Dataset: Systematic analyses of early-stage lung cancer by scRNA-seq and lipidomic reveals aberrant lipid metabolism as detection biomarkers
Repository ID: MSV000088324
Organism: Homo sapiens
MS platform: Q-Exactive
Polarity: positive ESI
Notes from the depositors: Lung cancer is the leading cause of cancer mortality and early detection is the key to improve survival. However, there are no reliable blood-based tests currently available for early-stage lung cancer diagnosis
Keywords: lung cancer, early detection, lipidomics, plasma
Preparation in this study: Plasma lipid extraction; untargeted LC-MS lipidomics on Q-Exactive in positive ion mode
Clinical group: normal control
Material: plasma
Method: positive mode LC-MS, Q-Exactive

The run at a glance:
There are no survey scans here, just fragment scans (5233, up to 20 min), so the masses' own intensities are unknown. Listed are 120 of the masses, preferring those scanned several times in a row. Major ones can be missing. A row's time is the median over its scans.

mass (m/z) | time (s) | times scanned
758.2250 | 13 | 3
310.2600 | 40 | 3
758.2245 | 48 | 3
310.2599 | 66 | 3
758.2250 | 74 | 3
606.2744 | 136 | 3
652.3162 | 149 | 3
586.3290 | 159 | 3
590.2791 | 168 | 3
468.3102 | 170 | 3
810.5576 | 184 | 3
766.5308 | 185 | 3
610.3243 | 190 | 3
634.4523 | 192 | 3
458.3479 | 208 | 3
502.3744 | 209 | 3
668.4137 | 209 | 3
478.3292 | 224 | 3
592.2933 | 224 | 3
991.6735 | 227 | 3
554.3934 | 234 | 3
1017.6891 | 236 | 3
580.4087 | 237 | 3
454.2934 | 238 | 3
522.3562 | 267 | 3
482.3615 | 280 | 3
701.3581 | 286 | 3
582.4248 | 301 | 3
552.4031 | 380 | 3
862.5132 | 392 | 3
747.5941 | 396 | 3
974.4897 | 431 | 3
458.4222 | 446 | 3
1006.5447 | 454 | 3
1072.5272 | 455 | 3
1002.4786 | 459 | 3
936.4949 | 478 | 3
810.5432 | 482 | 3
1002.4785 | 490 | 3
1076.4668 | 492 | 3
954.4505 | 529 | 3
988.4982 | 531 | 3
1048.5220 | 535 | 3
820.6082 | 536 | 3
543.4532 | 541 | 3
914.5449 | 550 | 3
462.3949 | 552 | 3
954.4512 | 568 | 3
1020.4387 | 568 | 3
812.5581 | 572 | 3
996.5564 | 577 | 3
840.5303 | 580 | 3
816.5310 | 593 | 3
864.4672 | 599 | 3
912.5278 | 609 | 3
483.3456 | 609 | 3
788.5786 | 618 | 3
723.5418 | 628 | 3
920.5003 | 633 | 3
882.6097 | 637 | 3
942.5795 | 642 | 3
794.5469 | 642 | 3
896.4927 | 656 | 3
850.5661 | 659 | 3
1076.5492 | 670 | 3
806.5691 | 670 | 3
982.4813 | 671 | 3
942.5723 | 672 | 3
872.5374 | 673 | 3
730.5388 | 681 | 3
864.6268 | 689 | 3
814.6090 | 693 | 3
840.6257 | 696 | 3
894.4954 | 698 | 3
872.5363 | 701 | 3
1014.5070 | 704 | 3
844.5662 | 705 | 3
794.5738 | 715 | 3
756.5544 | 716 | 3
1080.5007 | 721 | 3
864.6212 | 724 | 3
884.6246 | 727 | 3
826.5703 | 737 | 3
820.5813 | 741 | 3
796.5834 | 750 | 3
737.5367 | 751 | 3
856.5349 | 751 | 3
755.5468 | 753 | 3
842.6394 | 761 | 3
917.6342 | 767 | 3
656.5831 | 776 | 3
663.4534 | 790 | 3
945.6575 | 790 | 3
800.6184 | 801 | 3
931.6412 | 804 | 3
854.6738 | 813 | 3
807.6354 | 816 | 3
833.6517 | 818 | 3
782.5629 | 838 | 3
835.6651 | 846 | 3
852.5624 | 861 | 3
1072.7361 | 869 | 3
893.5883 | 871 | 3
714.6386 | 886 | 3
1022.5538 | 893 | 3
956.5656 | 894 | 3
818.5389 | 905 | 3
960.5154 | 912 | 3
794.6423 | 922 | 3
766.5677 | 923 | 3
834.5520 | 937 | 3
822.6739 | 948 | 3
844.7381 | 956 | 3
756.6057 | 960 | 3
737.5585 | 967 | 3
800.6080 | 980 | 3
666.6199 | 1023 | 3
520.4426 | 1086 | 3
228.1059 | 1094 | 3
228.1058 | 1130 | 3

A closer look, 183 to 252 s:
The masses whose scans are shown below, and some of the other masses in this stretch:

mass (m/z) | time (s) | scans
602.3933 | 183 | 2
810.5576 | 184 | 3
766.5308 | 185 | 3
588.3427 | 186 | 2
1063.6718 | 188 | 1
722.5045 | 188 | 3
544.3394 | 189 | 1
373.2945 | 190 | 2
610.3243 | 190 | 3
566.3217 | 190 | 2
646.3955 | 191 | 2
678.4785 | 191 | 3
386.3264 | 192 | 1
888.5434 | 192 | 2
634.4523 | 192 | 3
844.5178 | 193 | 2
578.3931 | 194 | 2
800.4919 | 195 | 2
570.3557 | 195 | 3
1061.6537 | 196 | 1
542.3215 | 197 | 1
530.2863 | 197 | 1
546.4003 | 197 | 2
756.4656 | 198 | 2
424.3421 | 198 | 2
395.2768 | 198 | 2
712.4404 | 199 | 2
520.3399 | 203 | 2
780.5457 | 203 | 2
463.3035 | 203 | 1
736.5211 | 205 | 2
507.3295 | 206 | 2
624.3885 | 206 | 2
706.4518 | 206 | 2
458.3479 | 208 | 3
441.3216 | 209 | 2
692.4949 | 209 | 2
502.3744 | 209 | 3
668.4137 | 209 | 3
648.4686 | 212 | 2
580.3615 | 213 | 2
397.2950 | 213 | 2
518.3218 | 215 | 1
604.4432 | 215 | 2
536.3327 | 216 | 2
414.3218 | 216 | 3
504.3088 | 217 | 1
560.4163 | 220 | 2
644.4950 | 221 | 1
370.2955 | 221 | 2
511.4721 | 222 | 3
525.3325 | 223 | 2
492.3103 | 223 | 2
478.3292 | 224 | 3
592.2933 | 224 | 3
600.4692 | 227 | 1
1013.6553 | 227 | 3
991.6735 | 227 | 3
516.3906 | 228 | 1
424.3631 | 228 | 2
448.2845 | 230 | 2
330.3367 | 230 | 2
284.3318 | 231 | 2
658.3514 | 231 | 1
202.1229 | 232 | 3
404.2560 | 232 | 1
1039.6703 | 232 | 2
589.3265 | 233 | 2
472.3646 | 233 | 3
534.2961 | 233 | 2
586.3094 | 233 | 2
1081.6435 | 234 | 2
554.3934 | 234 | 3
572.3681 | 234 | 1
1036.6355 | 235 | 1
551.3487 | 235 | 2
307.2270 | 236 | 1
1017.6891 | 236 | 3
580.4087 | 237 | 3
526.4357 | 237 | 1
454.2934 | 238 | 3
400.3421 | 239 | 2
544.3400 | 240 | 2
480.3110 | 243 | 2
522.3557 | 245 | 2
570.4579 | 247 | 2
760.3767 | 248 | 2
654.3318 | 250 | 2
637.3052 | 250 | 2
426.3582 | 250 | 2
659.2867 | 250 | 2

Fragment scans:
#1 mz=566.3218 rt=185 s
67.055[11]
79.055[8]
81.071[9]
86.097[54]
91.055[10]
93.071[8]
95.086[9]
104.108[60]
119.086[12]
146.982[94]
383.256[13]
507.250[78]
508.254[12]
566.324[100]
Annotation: The ion is C28H50NNaO7P+.

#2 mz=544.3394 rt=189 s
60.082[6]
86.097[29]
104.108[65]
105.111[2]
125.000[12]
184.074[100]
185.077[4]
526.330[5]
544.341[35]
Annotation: Fragments: 125.000 C2H6O4P+, 104.108 C5H14NO+, 86.097 C5H12N+, 60.082 C3H10N+. lysophosphatidylcholine; LPC 20:4; C28H50NO7P; [M+H]+. The chain is known only by its carbons and double bonds.

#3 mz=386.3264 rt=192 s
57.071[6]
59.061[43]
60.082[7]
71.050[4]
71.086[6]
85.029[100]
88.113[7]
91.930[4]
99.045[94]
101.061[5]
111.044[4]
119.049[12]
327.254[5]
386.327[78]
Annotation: Assigned product ions: 119.049 C8H7O+, 99.045 C5H7O2+, 85.029 C4H5O2+. Lipid: CAR 15:0 (C22H43NO4, [M+H]+).

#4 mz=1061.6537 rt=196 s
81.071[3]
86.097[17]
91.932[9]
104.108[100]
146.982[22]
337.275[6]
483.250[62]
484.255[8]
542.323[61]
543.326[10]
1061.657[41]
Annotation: Fragments: 104.108 C5H14NO+, 86.097 C5H12N+. The ion is C52H100N2NaO14P2+.

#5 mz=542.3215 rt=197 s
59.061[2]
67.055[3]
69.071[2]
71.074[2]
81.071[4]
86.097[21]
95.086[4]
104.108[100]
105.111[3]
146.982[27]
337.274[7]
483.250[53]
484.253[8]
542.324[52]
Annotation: Fragment formulas: 483.250 C23H41NaO7P+, 146.982 C2H5NaO4P+, 104.108 C5H14NO+, 86.097 C5H12N+. The ion is C26H50NNaO7P+.

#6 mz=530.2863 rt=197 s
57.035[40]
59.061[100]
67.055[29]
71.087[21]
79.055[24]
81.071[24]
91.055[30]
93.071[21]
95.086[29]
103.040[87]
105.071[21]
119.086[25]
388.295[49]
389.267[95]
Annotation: Peaks explained: 103.040 C4H7O3+, 57.035 C3H5O+. Likely formula C26H44NO8P ([M+H]+, ion C26H45NO8P+).

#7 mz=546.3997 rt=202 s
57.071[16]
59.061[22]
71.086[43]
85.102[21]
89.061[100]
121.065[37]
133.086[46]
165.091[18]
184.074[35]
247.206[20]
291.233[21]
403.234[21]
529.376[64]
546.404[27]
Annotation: Fragment formulas: 529.376 C29H53O8+, 71.086 C5H11+. Level 4: C29H56NO8+.

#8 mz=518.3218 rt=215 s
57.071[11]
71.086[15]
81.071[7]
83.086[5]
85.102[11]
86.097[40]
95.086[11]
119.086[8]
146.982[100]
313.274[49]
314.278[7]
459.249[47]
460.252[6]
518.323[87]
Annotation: Assigned product ions: 459.249 C21H41NaO7P+, 313.274 C19H37O3+, 146.982 C2H5NaO4P+, 86.097 C5H12N+, 85.102 C6H13+, 71.086 C5H11+. The ion is C24H50NNaO7P+.

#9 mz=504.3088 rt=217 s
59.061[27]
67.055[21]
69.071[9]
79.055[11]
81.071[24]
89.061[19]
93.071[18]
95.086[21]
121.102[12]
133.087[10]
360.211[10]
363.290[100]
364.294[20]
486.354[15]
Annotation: Assigned product ions: 363.290 C23H39O3+, 81.071 C6H9+. Fragments are those of a lysophosphatidylethanolamine. Mass fits LPE 20:3, C25H46NO7P, as [M+H]+. The chain is known only by its carbons and double bonds.

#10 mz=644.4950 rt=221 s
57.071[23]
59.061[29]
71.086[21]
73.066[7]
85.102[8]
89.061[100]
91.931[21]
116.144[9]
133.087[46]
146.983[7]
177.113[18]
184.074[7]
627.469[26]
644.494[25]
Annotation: Fragment formulas: 627.469 C32H67O11+, 133.087 C6H13O3+, 89.061 C4H9O2+. The ion is C32H70NO11+.

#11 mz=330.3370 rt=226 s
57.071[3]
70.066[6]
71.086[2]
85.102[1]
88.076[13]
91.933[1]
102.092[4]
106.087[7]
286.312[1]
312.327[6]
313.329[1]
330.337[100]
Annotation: Assigned product ions: 106.087 C4H12NO2+, 88.076 C4H10NO+. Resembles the [M+H]+ spectrum of Lauryldiethanolamine (CCCCCCCCCCCCN(CCO)CCO, m/z 274.2741); the precursor differs by +C4H8. So [M+H]+ of C20H43NO2. Suggests C4H8 more (longer chain). The scaffold is a hypothesis.

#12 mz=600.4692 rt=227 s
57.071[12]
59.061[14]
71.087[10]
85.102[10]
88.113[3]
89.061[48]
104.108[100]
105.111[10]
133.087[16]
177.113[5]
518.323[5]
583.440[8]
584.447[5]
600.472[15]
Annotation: Fragment formulas: 133.087 C6H13O3+, 89.061 C4H9O2+, 57.071 C4H9+. The ion is C30H66NO10+.

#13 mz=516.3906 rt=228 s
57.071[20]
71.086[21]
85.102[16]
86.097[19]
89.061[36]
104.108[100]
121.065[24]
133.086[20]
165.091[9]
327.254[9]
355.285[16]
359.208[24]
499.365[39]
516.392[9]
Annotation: Fragment formulas: 499.365 C28H51O7+, 359.208 C18H31O7+, 121.065 C8H9O+, 71.086 C5H11+. The ion is C28H54NO7+.

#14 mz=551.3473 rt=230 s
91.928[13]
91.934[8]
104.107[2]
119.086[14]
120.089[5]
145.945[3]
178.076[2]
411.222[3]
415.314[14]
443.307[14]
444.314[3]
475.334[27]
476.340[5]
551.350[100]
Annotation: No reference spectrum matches. No confident formula. Small ions: 119.086 C9H11+, 104.107 C5H14NO+.

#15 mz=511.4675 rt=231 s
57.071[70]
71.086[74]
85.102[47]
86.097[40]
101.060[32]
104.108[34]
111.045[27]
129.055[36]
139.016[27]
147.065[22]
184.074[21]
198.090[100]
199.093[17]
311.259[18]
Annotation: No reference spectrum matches. No confident formula. Small ions: 104.108 C5H14NO+, 86.097 C5H12N+, 85.102 C6H13+, 71.086 C5H11+, 57.071 C4H9+.

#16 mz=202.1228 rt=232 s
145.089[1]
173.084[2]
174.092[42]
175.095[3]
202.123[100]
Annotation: [M+H]+ of C13H15NO; best candidate, uncertain: 6-ethoxy-2,4-dimethylquinoline, CCOc1ccc2nc(C)cc(C)c2c1.
Chance of each structure for C13H15NO [M+H]+:
- 6-ethoxy-2,4-dimethylquinoline, CCOc1ccc2nc(C)cc(C)c2c1: 67%
- something else: 33%

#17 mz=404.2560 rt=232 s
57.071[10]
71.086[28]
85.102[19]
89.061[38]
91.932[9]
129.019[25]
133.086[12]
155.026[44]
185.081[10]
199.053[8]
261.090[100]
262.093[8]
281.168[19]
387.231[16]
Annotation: Fragments: 261.090 C12H18ClO4+, 155.026 C8H8ClO+, 71.086 C5H11+. Likely formula C21H35ClO4 ([M+NH4]+, ion C21H39ClNO4+).
Chance of each structure for C21H35ClO4 [M+NH4]+:
- 2-[2-[2-(2-chloro-4-nonylphenoxy)ethoxy]ethoxy]ethanol, CCCCCCCCCc1ccc(OCCOCCOCCO)c(Cl)c1: 8%
- CCCCCCC(C)(C)c1ccc(OCCOCCOCCO)c(Cl)c1 (in silico): 8%
- something else: 84%

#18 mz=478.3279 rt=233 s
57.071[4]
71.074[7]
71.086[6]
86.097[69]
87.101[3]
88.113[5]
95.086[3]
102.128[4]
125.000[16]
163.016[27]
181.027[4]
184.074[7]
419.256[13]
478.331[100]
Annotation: Assigned product ions: 163.016 C5H8O4P+, 86.097 C5H12N+. Likely the lipid LPC 16:0 (C24H50NO7P, [M+H-H2O]+).

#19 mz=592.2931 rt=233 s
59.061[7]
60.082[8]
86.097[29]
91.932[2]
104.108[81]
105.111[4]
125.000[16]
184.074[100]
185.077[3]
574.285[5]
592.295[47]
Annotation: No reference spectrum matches. No confident formula. Small ions: 104.108 C5H14NO+, 86.097 C5H12N+, 60.082 C3H10N+, 59.061 C2H7N2+.

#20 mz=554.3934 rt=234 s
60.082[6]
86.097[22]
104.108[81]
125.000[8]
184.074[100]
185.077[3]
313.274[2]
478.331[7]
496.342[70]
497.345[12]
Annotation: Assigned product ions: 496.342 C24H51NO7P+, 104.108 C5H14NO+, 86.097 C5H12N+. Likely formula C26H53N2O7P ([M+NH4]+, ion C26H57N3O7P+).

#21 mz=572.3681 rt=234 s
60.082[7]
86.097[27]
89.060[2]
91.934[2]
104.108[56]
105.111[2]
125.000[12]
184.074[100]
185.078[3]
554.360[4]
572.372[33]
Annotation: Fragment formulas: 104.108 C5H14NO+, 86.097 C5H12N+. [M+H]+ of LPC 22:4, C30H54NO7P.

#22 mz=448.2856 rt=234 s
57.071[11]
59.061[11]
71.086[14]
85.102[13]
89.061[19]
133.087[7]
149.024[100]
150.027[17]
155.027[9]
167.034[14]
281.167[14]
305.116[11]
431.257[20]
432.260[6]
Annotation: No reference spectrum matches. No confident formula. Small ions: 89.061 C4H9O2+, 85.102 C6H13+, 71.086 C5H11+, 59.061 C2H7N2+, 57.071 C4H9+.

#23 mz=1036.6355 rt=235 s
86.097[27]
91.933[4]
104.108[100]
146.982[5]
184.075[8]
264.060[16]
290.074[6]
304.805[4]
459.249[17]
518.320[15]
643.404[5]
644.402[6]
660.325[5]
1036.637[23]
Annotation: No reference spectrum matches. No confident formula. Small ions: 104.108 C5H14NO+, 86.097 C5H12N+.

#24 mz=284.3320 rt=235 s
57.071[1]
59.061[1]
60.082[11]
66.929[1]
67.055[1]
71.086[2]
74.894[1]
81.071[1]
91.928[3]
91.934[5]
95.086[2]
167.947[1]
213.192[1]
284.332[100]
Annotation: Peaks explained: 71.086 C5H11+, 60.082 C3H10N+, 57.071 C4H9+. Tentatively cetrimonium, CCCCCCCCCCCCCCCC[N+](C)(C)C or a related isomer (C19H42N, [M]+).

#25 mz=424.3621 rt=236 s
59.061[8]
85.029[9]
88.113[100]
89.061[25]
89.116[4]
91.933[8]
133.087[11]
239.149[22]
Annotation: Assigned ions: 239.149 C10H23O6+, 85.029 C4H5O2+. Tentative composition C22H50NO6+.

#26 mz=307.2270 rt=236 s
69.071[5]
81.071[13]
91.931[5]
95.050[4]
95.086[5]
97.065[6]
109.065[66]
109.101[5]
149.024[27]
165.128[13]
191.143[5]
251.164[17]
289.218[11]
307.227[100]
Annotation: Fragment formulas: 289.218 C19H29O2+, 251.164 C15H23O3+, 165.128 C11H17O+, 109.065 C7H9O+, 97.065 C6H9O+, 81.071 C6H9+. The ion is C19H31O3+.

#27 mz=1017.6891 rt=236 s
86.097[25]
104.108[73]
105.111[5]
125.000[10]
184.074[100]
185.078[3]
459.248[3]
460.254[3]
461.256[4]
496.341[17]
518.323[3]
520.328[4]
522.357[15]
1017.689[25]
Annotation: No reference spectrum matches. No confident formula. Small ions: 104.108 C5H14NO+, 86.097 C5H12N+.

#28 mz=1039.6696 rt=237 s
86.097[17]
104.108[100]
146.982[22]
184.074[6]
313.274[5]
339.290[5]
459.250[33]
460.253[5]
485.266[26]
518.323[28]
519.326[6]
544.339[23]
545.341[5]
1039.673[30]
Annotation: Likely the lipid LPC 18:2 (C26H50NO7P, [2M+H]+). Another ion of the same compound would help confirm this.

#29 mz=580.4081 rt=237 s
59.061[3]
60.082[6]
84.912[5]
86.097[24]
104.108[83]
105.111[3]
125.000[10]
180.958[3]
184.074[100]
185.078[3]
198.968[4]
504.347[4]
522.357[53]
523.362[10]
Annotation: Assigned product ions: 522.357 C26H53NO7P+, 104.108 C5H14NO+, 86.097 C5H12N+, 60.082 C3H10N+. Tentative composition C28H59N3O7P+. Class: Glycerophospholipids.

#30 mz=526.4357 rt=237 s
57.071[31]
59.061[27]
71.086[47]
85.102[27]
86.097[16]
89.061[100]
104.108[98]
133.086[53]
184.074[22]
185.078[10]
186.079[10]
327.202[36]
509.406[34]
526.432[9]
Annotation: Tentative composition C27H60NO8+. This scan alone may not settle the call.

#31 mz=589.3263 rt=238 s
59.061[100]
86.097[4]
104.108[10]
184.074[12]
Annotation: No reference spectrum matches. No confident formula. Small ions: 104.108 C5H14NO+, 59.061 C2H7N2+.

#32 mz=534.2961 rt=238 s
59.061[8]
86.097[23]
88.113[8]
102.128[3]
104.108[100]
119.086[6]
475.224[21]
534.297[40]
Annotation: Fragments: 475.224 C21H41KO7P+, 104.108 C5H14NO+, 86.097 C5H12N+. Likely the lipid LPC 16:0 (C24H50NO7P, [M+K]+).

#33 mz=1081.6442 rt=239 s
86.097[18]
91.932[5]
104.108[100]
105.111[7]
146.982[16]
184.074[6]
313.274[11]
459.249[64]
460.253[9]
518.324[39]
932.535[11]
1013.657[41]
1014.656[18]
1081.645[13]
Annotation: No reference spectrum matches. No confident formula. Small ions: 104.108 C5H14NO+, 86.097 C5H12N+.

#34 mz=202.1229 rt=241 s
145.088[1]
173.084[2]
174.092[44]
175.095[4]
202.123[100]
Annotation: [M+H]+ of C13H15NO; best candidate, uncertain: 6-ethoxy-2,4-dimethylquinoline, CCOc1ccc2nc(C)cc(C)c2c1. Class: Quinolines and derivatives.
Chance of each structure for C13H15NO [M+H]+:
- 6-ethoxy-2,4-dimethylquinoline, CCOc1ccc2nc(C)cc(C)c2c1: 67%
- something else: 33%

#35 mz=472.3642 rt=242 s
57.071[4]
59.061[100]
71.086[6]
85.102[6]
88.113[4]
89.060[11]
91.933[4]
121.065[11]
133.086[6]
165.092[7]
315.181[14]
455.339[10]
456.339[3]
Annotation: Peaks explained: 455.339 C26H47O6+, 315.181 C16H27O6+, 165.092 C10H13O2+, 121.065 C8H9O+, 85.102 C6H13+, 71.086 C5H11+. Likely formula C26H46O6 ([M+NH4]+, ion C26H50NO6+). Much of the strong signal is not assigned to this ion.

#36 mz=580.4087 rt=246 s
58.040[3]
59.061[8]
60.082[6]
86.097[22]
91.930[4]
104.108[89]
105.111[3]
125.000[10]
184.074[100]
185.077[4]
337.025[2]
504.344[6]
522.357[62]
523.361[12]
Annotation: Assigned ions: 522.357 C26H53NO7P+, 104.108 C5H14NO+. Tentative composition C28H59N3O7P+.

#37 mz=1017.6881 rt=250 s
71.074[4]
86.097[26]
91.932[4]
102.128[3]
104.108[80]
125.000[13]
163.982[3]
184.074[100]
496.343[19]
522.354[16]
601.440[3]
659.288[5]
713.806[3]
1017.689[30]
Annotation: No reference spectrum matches. No confident formula. Small ions: 104.108 C5H14NO+, 86.097 C5H12N+.

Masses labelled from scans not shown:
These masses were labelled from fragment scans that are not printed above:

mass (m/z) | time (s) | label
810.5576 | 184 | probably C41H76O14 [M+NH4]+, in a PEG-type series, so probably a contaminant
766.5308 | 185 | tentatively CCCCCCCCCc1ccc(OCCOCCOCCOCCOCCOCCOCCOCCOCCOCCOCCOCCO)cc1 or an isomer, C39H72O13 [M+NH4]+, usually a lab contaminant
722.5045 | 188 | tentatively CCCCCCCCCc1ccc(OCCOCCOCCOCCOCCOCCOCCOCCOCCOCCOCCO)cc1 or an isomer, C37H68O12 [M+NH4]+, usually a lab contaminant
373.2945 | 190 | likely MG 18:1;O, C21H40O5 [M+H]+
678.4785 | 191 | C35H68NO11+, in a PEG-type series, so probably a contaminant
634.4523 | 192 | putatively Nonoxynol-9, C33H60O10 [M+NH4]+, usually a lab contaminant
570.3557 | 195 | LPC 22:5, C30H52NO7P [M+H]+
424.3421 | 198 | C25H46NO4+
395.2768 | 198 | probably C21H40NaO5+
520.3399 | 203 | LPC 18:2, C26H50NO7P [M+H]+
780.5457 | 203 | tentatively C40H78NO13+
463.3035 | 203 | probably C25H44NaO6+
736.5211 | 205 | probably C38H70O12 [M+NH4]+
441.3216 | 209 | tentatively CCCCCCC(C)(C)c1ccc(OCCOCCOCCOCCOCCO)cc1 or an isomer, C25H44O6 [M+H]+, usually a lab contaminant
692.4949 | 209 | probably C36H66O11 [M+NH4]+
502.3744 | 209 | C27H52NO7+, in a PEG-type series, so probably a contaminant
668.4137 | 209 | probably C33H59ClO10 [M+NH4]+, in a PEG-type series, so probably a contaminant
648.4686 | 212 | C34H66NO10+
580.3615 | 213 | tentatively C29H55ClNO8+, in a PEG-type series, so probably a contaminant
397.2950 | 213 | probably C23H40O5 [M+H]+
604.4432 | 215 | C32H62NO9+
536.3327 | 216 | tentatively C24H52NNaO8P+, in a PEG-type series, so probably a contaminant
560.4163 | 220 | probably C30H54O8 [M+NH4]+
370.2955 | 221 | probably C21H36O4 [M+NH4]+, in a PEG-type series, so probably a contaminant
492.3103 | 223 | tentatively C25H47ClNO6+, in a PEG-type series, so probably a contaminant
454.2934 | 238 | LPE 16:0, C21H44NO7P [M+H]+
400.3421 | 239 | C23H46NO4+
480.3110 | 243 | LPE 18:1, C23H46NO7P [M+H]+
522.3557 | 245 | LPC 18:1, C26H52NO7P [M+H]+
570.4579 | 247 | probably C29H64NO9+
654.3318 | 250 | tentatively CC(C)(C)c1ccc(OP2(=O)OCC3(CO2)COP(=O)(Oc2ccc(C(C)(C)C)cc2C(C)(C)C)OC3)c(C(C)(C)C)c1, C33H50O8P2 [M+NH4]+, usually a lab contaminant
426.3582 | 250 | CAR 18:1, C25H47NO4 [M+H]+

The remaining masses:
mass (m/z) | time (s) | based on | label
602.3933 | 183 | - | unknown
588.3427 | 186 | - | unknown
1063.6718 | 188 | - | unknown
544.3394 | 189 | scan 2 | LPC 20:4, C28H50NO7P [M+H]+
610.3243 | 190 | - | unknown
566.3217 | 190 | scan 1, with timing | probably [M+Na]+ of the molecule that gives 544.3394 (LPC 20:4)
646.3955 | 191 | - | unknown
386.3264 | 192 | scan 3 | CAR 15:0, C22H43NO4 [M+H]+
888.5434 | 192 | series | likely an ethoxylated polymer, one of a series 44.026 Da apart in neutral mass
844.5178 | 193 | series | likely an ethoxylated polymer, one of a series 44.026 Da apart in neutral mass
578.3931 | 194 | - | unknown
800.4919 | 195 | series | likely an ethoxylated polymer, one of a series 44.026 Da apart in neutral mass
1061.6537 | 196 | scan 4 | C52H100N2NaO14P2+
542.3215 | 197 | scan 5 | C26H50NNaO7P+
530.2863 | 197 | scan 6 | probably C26H44NO8P [M+H]+
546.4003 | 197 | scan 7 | C29H56NO8+, in a PEG-type series, so probably a contaminant
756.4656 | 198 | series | likely an ethoxylated polymer, one of a series 44.026 Da apart in neutral mass
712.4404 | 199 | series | likely an ethoxylated polymer, one of a series 44.026 Da apart in neutral mass
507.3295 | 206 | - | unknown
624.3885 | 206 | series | likely an ethoxylated polymer, one of a series 44.026 Da apart in neutral mass
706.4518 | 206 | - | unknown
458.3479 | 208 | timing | probably [M+NH4]+ of the molecule that gives 441.3216 (tentatively CCCCCCC(C)(C)c1ccc(OCCOCCOCCOCCOCCO)cc1 or an isomer), usually a lab contaminant
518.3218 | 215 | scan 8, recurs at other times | C24H50NNaO7P+ (perhaps background, or a peak's tail)
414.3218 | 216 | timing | probably [M+NH4]+ of the molecule that gives 397.2950 (C23H40O5)
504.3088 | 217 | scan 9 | LPE 20:3, C25H46NO7P [M+H]+
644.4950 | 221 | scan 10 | C32H70NO11+
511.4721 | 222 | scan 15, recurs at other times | unknown (perhaps background, or a peak's tail)
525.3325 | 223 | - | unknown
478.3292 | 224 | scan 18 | likely LPC 16:0, C24H50NO7P [M+H-H2O]+
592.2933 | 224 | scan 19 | unknown
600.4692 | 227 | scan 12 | C30H66NO10+
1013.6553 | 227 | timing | probably [2M+Na]+ of the molecule that gives 478.3292 (likely LPC 16:0)
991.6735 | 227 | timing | probably [2M+H]+ of the molecule that gives 478.3292 (likely LPC 16:0)
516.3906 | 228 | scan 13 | C28H54NO7+
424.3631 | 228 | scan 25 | tentatively C22H50NO6+
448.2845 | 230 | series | likely an ethoxylated polymer, one of a series 44.026 Da apart in neutral mass
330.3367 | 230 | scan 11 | probably C20H43NO2 [M+H]+
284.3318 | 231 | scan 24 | tentatively cetrimonium or an isomer, C19H42N [M]+, usually a lab contaminant
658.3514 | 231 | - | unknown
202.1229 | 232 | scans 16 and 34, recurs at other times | tentatively 6-ethoxy-2,4-dimethylquinoline, C13H15NO [M+H]+ (perhaps background, or a peak's tail)
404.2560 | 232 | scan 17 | probably C21H35ClO4 [M+NH4]+, in a PEG-type series, so probably a contaminant
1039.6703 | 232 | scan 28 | likely LPC 18:2, C26H50NO7P [2M+H]+
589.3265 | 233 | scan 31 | unknown
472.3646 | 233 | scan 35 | probably C26H46O6 [M+NH4]+ (the spectrum may be mixed)
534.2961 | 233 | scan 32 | likely LPC 16:0, C24H50NO7P [M+K]+
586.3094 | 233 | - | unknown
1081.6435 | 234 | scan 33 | unknown
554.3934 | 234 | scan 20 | probably C26H53N2O7P [M+NH4]+
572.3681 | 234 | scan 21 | LPC 22:4, C30H54NO7P [M+H]+
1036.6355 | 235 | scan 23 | unknown
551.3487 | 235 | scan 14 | unknown
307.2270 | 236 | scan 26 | C19H31O3+
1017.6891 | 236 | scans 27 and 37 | unknown
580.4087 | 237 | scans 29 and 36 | tentatively C28H59N3O7P+
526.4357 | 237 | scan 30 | tentatively C27H60NO8+
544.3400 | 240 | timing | probably [M+Na]+ of the molecule that gives 522.3557 (LPC 18:1)
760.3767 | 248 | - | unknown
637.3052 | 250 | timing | probably [M+H]+ of the molecule that gives 654.3318 (C33H50O8P2), usually a lab contaminant
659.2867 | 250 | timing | probably [M+Na]+ of the molecule that gives 654.3318 (C33H50O8P2), usually a lab contaminant

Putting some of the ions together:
- At 189 s, 2 masses probably come from one molecule, LPC 20:4 (C28H50NO7P): 544.3394 [M+H]+ and 566.3217 [M+Na]+.
- At 209 s, 2 masses probably come from one molecule, tentatively CCCCCCC(C)(C)c1ccc(OCCOCCOCCOCCOCCO)cc1 or an isomer (C25H44O6), usually a lab contaminant: 441.3216 [M+H]+ and 458.3479 [M+NH4]+.
- At 213 s, 2 masses probably come from one molecule, C23H40O5: 397.2950 [M+H]+ and 414.3218 [M+NH4]+.
- At 224 s, 3 masses probably come from one molecule, likely LPC 16:0 (C24H50NO7P): 478.3292 [M+H-H2O]+, 991.6735 [2M+H]+ and 1013.6553 [2M+Na]+.
- At 245 s, 2 masses probably come from one molecule, LPC 18:1 (C26H52NO7P): 522.3557 [M+H]+ and 544.3400 [M+Na]+.
- At 250 s, 3 masses probably come from one molecule, tentatively CC(C)(C)c1ccc(OP2(=O)OCC3(CO2)COP(=O)(Oc2ccc(C(C)(C)C)cc2C(C)(C)C)OC3)c(C(C)(C)C)c1 (C33H50O8P2), usually a lab contaminant: 654.3318 [M+NH4]+, 637.3052 [M+H]+ and 659.2867 [M+Na]+.